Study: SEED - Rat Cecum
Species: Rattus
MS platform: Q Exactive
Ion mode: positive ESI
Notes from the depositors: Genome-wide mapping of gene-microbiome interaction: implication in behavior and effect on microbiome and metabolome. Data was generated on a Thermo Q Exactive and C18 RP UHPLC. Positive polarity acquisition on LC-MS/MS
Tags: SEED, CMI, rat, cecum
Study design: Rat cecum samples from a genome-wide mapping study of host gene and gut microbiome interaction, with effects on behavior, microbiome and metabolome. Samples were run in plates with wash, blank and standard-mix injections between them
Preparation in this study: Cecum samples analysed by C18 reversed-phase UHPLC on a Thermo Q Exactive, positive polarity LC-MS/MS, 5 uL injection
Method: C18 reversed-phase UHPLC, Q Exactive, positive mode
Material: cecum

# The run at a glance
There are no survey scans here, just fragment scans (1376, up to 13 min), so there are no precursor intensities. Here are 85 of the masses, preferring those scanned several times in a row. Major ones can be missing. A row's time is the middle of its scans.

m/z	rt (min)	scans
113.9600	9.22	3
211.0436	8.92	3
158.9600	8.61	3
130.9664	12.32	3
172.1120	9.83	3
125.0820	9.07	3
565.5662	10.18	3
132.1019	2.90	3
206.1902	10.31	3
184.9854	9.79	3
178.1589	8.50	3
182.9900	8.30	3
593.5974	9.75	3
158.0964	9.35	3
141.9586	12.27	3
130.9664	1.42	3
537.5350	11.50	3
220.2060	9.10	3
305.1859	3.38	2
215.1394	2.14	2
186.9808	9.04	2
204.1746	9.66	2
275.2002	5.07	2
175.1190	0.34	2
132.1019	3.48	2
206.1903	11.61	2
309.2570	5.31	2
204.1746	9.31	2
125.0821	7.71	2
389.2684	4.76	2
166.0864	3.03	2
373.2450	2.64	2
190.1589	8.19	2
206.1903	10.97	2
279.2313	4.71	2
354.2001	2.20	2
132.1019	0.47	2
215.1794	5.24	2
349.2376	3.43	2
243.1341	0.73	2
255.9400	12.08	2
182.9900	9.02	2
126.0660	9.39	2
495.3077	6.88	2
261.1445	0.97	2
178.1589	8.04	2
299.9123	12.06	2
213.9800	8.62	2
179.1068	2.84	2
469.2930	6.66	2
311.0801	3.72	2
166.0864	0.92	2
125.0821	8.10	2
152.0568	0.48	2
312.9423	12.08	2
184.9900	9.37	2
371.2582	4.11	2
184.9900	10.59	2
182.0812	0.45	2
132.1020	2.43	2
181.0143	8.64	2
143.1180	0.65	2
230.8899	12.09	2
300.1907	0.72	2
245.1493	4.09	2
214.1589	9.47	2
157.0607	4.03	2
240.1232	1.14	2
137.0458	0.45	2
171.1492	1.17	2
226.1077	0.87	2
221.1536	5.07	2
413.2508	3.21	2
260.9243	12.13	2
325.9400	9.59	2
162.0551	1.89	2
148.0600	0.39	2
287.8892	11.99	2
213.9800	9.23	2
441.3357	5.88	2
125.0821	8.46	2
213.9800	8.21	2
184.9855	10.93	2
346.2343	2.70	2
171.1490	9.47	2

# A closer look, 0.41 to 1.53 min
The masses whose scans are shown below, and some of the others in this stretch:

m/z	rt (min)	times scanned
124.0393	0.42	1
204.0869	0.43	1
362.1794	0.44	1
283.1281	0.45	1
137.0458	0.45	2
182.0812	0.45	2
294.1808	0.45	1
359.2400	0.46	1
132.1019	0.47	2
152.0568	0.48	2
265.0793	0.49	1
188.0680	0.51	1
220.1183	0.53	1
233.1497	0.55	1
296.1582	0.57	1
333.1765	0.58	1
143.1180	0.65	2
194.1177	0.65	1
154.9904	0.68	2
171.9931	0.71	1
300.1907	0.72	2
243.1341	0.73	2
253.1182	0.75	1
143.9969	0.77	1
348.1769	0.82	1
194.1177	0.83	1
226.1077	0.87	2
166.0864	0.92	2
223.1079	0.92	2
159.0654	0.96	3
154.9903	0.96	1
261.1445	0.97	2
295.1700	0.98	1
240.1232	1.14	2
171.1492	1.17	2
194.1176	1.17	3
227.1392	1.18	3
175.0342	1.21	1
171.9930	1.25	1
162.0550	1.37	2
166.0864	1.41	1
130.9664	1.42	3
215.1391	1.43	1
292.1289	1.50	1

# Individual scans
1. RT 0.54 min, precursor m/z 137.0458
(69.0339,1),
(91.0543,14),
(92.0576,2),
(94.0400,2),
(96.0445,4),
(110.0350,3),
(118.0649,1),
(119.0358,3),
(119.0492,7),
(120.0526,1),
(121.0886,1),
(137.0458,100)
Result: Composition C5H5N4O+; not identified further.

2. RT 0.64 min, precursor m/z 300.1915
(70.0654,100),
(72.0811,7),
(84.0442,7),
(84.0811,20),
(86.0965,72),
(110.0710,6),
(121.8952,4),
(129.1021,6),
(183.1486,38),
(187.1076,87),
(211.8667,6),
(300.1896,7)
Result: Ion C14H26N3O4+, likely [M+H]+ of C14H25N3O4; structure open.
Candidates for C14H25N3O4 [M+H]+, with the chance of each:
Ile-Pro-Ala, CCC(C)C(N)C(=O)N1CCCC1C(=O)NC(C)C(=O)O, p=0.16
Leu-Pro-Ala, CC(C)CC(N)C(=O)N1CCCC1C(=O)NC(C)C(=O)O, p=0.11
other, p=0.73
Annotated peaks:
300.1896 = precursor
187.1076 = C8H15N2O3+
183.1486 = C10H19N2O+
129.1021 = C6H13N2O+
110.0710 = C5H8N3+
86.0965 = C5H12N+
84.0811 = C5H10N+
84.0442 = C4H6NO+
72.0811 = C4H10N+
70.0654 = C4H8N+

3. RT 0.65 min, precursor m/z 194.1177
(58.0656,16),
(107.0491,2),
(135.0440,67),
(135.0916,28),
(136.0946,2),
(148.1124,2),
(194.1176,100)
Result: Tentatively (4-carboxyphenyl)methyl-trimethylazanium, C[N+](C)(C)Cc1ccc(C(=O)O)cc1 (C11H16NO2, [M]+).
Candidates for C11H16NO2 [M]+, with the chance of each:
(4-carboxyphenyl)methyl-trimethylazanium, C[N+](C)(C)Cc1ccc(C(=O)O)cc1, p=0.55
(3-carboxyphenyl)methyl-trimethylazanium, C[N+](C)(C)Cc1cccc(C(=O)O)c1, p=0.06
other, p=0.39
Annotated peaks:
194.1176 = precursor
135.0440 = C8H7O2+
58.0656 = C3H8N+

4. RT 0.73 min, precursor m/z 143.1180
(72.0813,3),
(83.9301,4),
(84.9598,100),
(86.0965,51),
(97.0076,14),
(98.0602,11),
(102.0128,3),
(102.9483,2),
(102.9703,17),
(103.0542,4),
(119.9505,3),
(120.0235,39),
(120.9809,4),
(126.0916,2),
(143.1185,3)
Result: Ion C7H15N2O+, likely [M+H]+ of C7H14N2O; structure open. Much of the strong signal is not assigned to this ion.

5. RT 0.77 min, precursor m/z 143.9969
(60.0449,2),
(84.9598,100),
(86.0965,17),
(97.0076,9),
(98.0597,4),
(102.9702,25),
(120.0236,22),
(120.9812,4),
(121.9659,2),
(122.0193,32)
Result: Likely inorganic or metal-containing ion. A better scan would help confirm this.

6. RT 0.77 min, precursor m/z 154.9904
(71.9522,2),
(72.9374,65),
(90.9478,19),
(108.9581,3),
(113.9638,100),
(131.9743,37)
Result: Likely inorganic or metal-containing ion.

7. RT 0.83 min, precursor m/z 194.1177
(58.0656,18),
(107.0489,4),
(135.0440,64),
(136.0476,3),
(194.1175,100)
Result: Tentatively (4-carboxyphenyl)methyl-trimethylazanium, C[N+](C)(C)Cc1ccc(C(=O)O)cc1 (C11H16NO2, [M]+).
Candidates for C11H16NO2 [M]+, with the chance of each:
(4-carboxyphenyl)methyl-trimethylazanium, C[N+](C)(C)Cc1ccc(C(=O)O)cc1, p=0.58
(3-carboxyphenyl)methyl-trimethylazanium, C[N+](C)(C)Cc1cccc(C(=O)O)c1, p=0.06
other, p=0.36
Annotated peaks:
194.1175 = precursor
135.0440 = C8H7O2+
107.0489 = C7H7O+
58.0656 = C3H8N+

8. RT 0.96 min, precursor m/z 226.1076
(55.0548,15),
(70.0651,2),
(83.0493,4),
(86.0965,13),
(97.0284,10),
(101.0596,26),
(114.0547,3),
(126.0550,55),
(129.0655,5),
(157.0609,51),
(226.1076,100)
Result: Ion formula probably C11H16NO4+.
Candidates for C11H15NO4 [M+H]+, with the chance of each:
5-(3-hydroxy-2-methyl-4-oxo-1-pyridinyl)pentanoic acid, Cc1c(O)c(=O)ccn1CCCCC(=O)O, p=0.35
other, p=0.65
Annotated peaks:
226.1076 = precursor
126.0550 = C6H8NO2+
114.0547 = C5H8NO2+
101.0596 = C5H9O2+
97.0284 = C5H5O2+
86.0965 = C5H12N+
83.0493 = C5H7O+
70.0651 = C4H8N+
55.0548 = C4H7+

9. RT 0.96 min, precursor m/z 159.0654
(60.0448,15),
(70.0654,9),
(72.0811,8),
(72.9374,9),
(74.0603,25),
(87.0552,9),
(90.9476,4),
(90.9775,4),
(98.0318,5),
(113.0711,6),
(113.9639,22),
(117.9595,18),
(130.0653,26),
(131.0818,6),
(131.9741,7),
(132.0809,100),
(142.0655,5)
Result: Ion formula probably C7H11O4+. A better scan would help confirm this. Much of the strong signal is not assigned to this ion.

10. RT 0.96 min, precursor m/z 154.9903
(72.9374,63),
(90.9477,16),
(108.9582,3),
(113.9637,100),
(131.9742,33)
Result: Likely inorganic or metal-containing ion.

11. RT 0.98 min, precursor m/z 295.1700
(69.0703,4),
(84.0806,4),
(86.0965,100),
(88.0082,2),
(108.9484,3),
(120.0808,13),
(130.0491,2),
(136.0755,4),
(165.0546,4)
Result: Small ions: 120.0808 C8H10N+, 86.0965 C5H12N+. Commonly read as 86.0965 (leucine or isoleucine immonium), though other structures fit. Formula: undetermined. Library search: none.

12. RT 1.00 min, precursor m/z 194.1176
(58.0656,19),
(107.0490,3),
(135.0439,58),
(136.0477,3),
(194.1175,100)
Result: Tentatively (4-carboxyphenyl)methyl-trimethylazanium, C[N+](C)(C)Cc1ccc(C(=O)O)cc1 (C11H16NO2, [M]+).
Candidates for C11H16NO2 [M]+, with the chance of each:
(4-carboxyphenyl)methyl-trimethylazanium, C[N+](C)(C)Cc1ccc(C(=O)O)cc1, p=0.58
(3-carboxyphenyl)methyl-trimethylazanium, C[N+](C)(C)Cc1cccc(C(=O)O)c1, p=0.06
other, p=0.36
Annotated peaks:
194.1175 = precursor
135.0439 = C8H7O2+
107.0490 = C7H7O+
58.0656 = C3H8N+

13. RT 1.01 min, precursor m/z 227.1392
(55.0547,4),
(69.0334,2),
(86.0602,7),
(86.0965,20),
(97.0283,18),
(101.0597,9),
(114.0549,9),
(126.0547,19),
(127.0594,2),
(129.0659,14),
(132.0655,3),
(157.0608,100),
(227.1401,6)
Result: Tentatively pentobarbital, CCCC(C)C1(CC)C(=O)NC(=O)NC1=O (C11H18N2O3, [M+H]+).
Candidates for C11H18N2O3 [M+H]+, with the chance of each:
pentobarbital, CCCC(C)C1(CC)C(=O)NC(=O)NC1=O, p=0.62
Amobarbital, CCC1(CCC(C)C)C(=O)N=C(O)NC1=O, p=0.14
5-ethyl-5-pentan-3-yl-1,3-diazinane-2,4,6-trione, CCC(CC)C1(CC)C(=O)NC(=O)NC1=O, p=0.08
other, p=0.16
Annotated peaks:
227.1401 = precursor
157.0608 = C6H9N2O3+
129.0659 = C5H9N2O2+
126.0547 = C6H8NO2+
114.0549 = C5H8NO2+
101.0597 = C5H9O2+
97.0283 = C5H5O2+
86.0965 = C5H12N+
86.0602 = C4H8NO+
55.0547 = C4H7+

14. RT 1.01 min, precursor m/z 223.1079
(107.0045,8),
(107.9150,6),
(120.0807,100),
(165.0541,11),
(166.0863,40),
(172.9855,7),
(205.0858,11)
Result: [M+H]+ of C11H14N2O3; a weak lead is Glycyl-phenylalanine, NCC(=O)NC(Cc1ccccc1)C(=O)O or something close to it. Class: Carboxylic acids and derivatives.
Annotated peaks:
166.0863 = C9H12NO2+
165.0541 = C9H9O3+
120.0807 = C8H10N+

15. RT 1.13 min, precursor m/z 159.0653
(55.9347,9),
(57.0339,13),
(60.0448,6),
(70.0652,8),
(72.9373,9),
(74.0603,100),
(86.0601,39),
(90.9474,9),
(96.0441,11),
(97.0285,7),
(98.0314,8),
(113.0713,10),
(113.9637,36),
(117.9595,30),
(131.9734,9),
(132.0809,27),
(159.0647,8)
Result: Ion formula probably C7H11O4+. A better scan would help confirm this. Much of the strong signal is not assigned to this ion.

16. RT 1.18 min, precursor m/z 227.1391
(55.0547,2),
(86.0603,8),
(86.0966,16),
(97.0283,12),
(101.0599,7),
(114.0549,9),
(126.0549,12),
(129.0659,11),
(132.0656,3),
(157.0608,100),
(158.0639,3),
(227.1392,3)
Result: Tentatively pentobarbital, CCCC(C)C1(CC)C(=O)NC(=O)NC1=O (C11H18N2O3, [M+H]+).
Candidates for C11H18N2O3 [M+H]+, with the chance of each:
pentobarbital, CCCC(C)C1(CC)C(=O)NC(=O)NC1=O, p=0.62
Amobarbital, CCC1(CCC(C)C)C(=O)N=C(O)NC1=O, p=0.14
5-ethyl-5-pentan-3-yl-1,3-diazinane-2,4,6-trione, CCC(CC)C1(CC)C(=O)NC(=O)NC1=O, p=0.08
other, p=0.16
Annotated peaks:
227.1392 = precursor
157.0608 = C6H9N2O3+
129.0659 = C5H9N2O2+
126.0549 = C6H8NO2+
114.0549 = C5H8NO2+
101.0599 = C5H9O2+
97.0283 = C5H5O2+
86.0966 = C5H12N+
86.0603 = C4H8NO+

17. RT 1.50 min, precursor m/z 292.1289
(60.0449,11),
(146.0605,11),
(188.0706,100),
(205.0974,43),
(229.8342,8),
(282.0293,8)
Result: Likely NC(CO)C(=O)NC(Cc1c[nH]c2ccccc12)C(=O)O or a close isomer (C14H17N3O4, [M+H]+). Class: Carboxylic acids and derivatives.
Annotated peaks:
205.0974 = C11H13N2O2+
188.0706 = C11H10NO2+
146.0605 = C9H8NO+
60.0449 = C2H6NO+

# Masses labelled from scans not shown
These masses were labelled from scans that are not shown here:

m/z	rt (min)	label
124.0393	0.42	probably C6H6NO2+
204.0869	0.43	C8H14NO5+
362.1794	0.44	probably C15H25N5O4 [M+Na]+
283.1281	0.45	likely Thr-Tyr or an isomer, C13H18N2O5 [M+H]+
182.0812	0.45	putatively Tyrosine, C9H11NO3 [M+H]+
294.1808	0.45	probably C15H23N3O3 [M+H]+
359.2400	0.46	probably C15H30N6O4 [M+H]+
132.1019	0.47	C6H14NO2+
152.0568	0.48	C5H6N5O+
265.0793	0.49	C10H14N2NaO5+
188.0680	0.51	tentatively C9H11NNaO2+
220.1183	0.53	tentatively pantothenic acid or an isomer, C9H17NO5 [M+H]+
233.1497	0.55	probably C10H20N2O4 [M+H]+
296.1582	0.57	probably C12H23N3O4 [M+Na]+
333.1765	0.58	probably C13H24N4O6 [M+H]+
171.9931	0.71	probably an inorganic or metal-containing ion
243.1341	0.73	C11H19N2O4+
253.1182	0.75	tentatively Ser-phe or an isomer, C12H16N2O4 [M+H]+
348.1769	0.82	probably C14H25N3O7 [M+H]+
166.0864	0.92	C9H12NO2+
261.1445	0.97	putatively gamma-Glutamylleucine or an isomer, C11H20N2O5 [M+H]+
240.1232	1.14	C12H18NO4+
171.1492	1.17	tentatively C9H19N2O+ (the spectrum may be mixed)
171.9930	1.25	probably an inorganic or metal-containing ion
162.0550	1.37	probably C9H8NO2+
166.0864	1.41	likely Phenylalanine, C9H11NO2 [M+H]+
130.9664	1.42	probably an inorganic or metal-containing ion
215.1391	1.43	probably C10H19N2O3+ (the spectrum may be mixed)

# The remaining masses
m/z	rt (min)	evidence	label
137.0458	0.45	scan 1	probably C5H5N4O+
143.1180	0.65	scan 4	probably C7H14N2O [M+H]+ (the spectrum may be mixed)
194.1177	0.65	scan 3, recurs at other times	tentatively (4-carboxyphenyl)methyl-trimethylazanium, C11H16NO2 [M]+, usually a lab contaminant (perhaps background, or a peak's tail)
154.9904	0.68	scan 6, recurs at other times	probably an inorganic or metal-containing ion (perhaps background, or a peak's tail)
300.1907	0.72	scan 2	probably C14H25N3O4 [M+H]+
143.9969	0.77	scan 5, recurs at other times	probably an inorganic or metal-containing ion (perhaps background, or a peak's tail)
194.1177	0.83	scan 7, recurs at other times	tentatively (4-carboxyphenyl)methyl-trimethylazanium, C11H16NO2 [M]+, usually a lab contaminant (perhaps background, or a peak's tail)
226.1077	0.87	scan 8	tentatively C11H16NO4+
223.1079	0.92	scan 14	tentatively Glycyl-phenylalanine or an isomer, C11H14N2O3 [M+H]+
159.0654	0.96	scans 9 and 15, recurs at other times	tentatively C7H11O4+ (the spectrum may be mixed) (perhaps background, or a peak's tail)
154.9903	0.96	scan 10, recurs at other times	probably an inorganic or metal-containing ion (perhaps background, or a peak's tail)
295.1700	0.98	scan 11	unlabelled
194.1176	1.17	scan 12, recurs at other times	tentatively (4-carboxyphenyl)methyl-trimethylazanium, C11H16NO2 [M]+, usually a lab contaminant (perhaps background, or a peak's tail)
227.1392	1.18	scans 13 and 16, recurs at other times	tentatively pentobarbital, C11H18N2O3 [M+H]+ (perhaps background, or a peak's tail)
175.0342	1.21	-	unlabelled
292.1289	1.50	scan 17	likely NC(CO)C(=O)NC(Cc1c[nH]c2ccccc12)C(=O)O or an isomer, C14H17N3O4 [M+H]+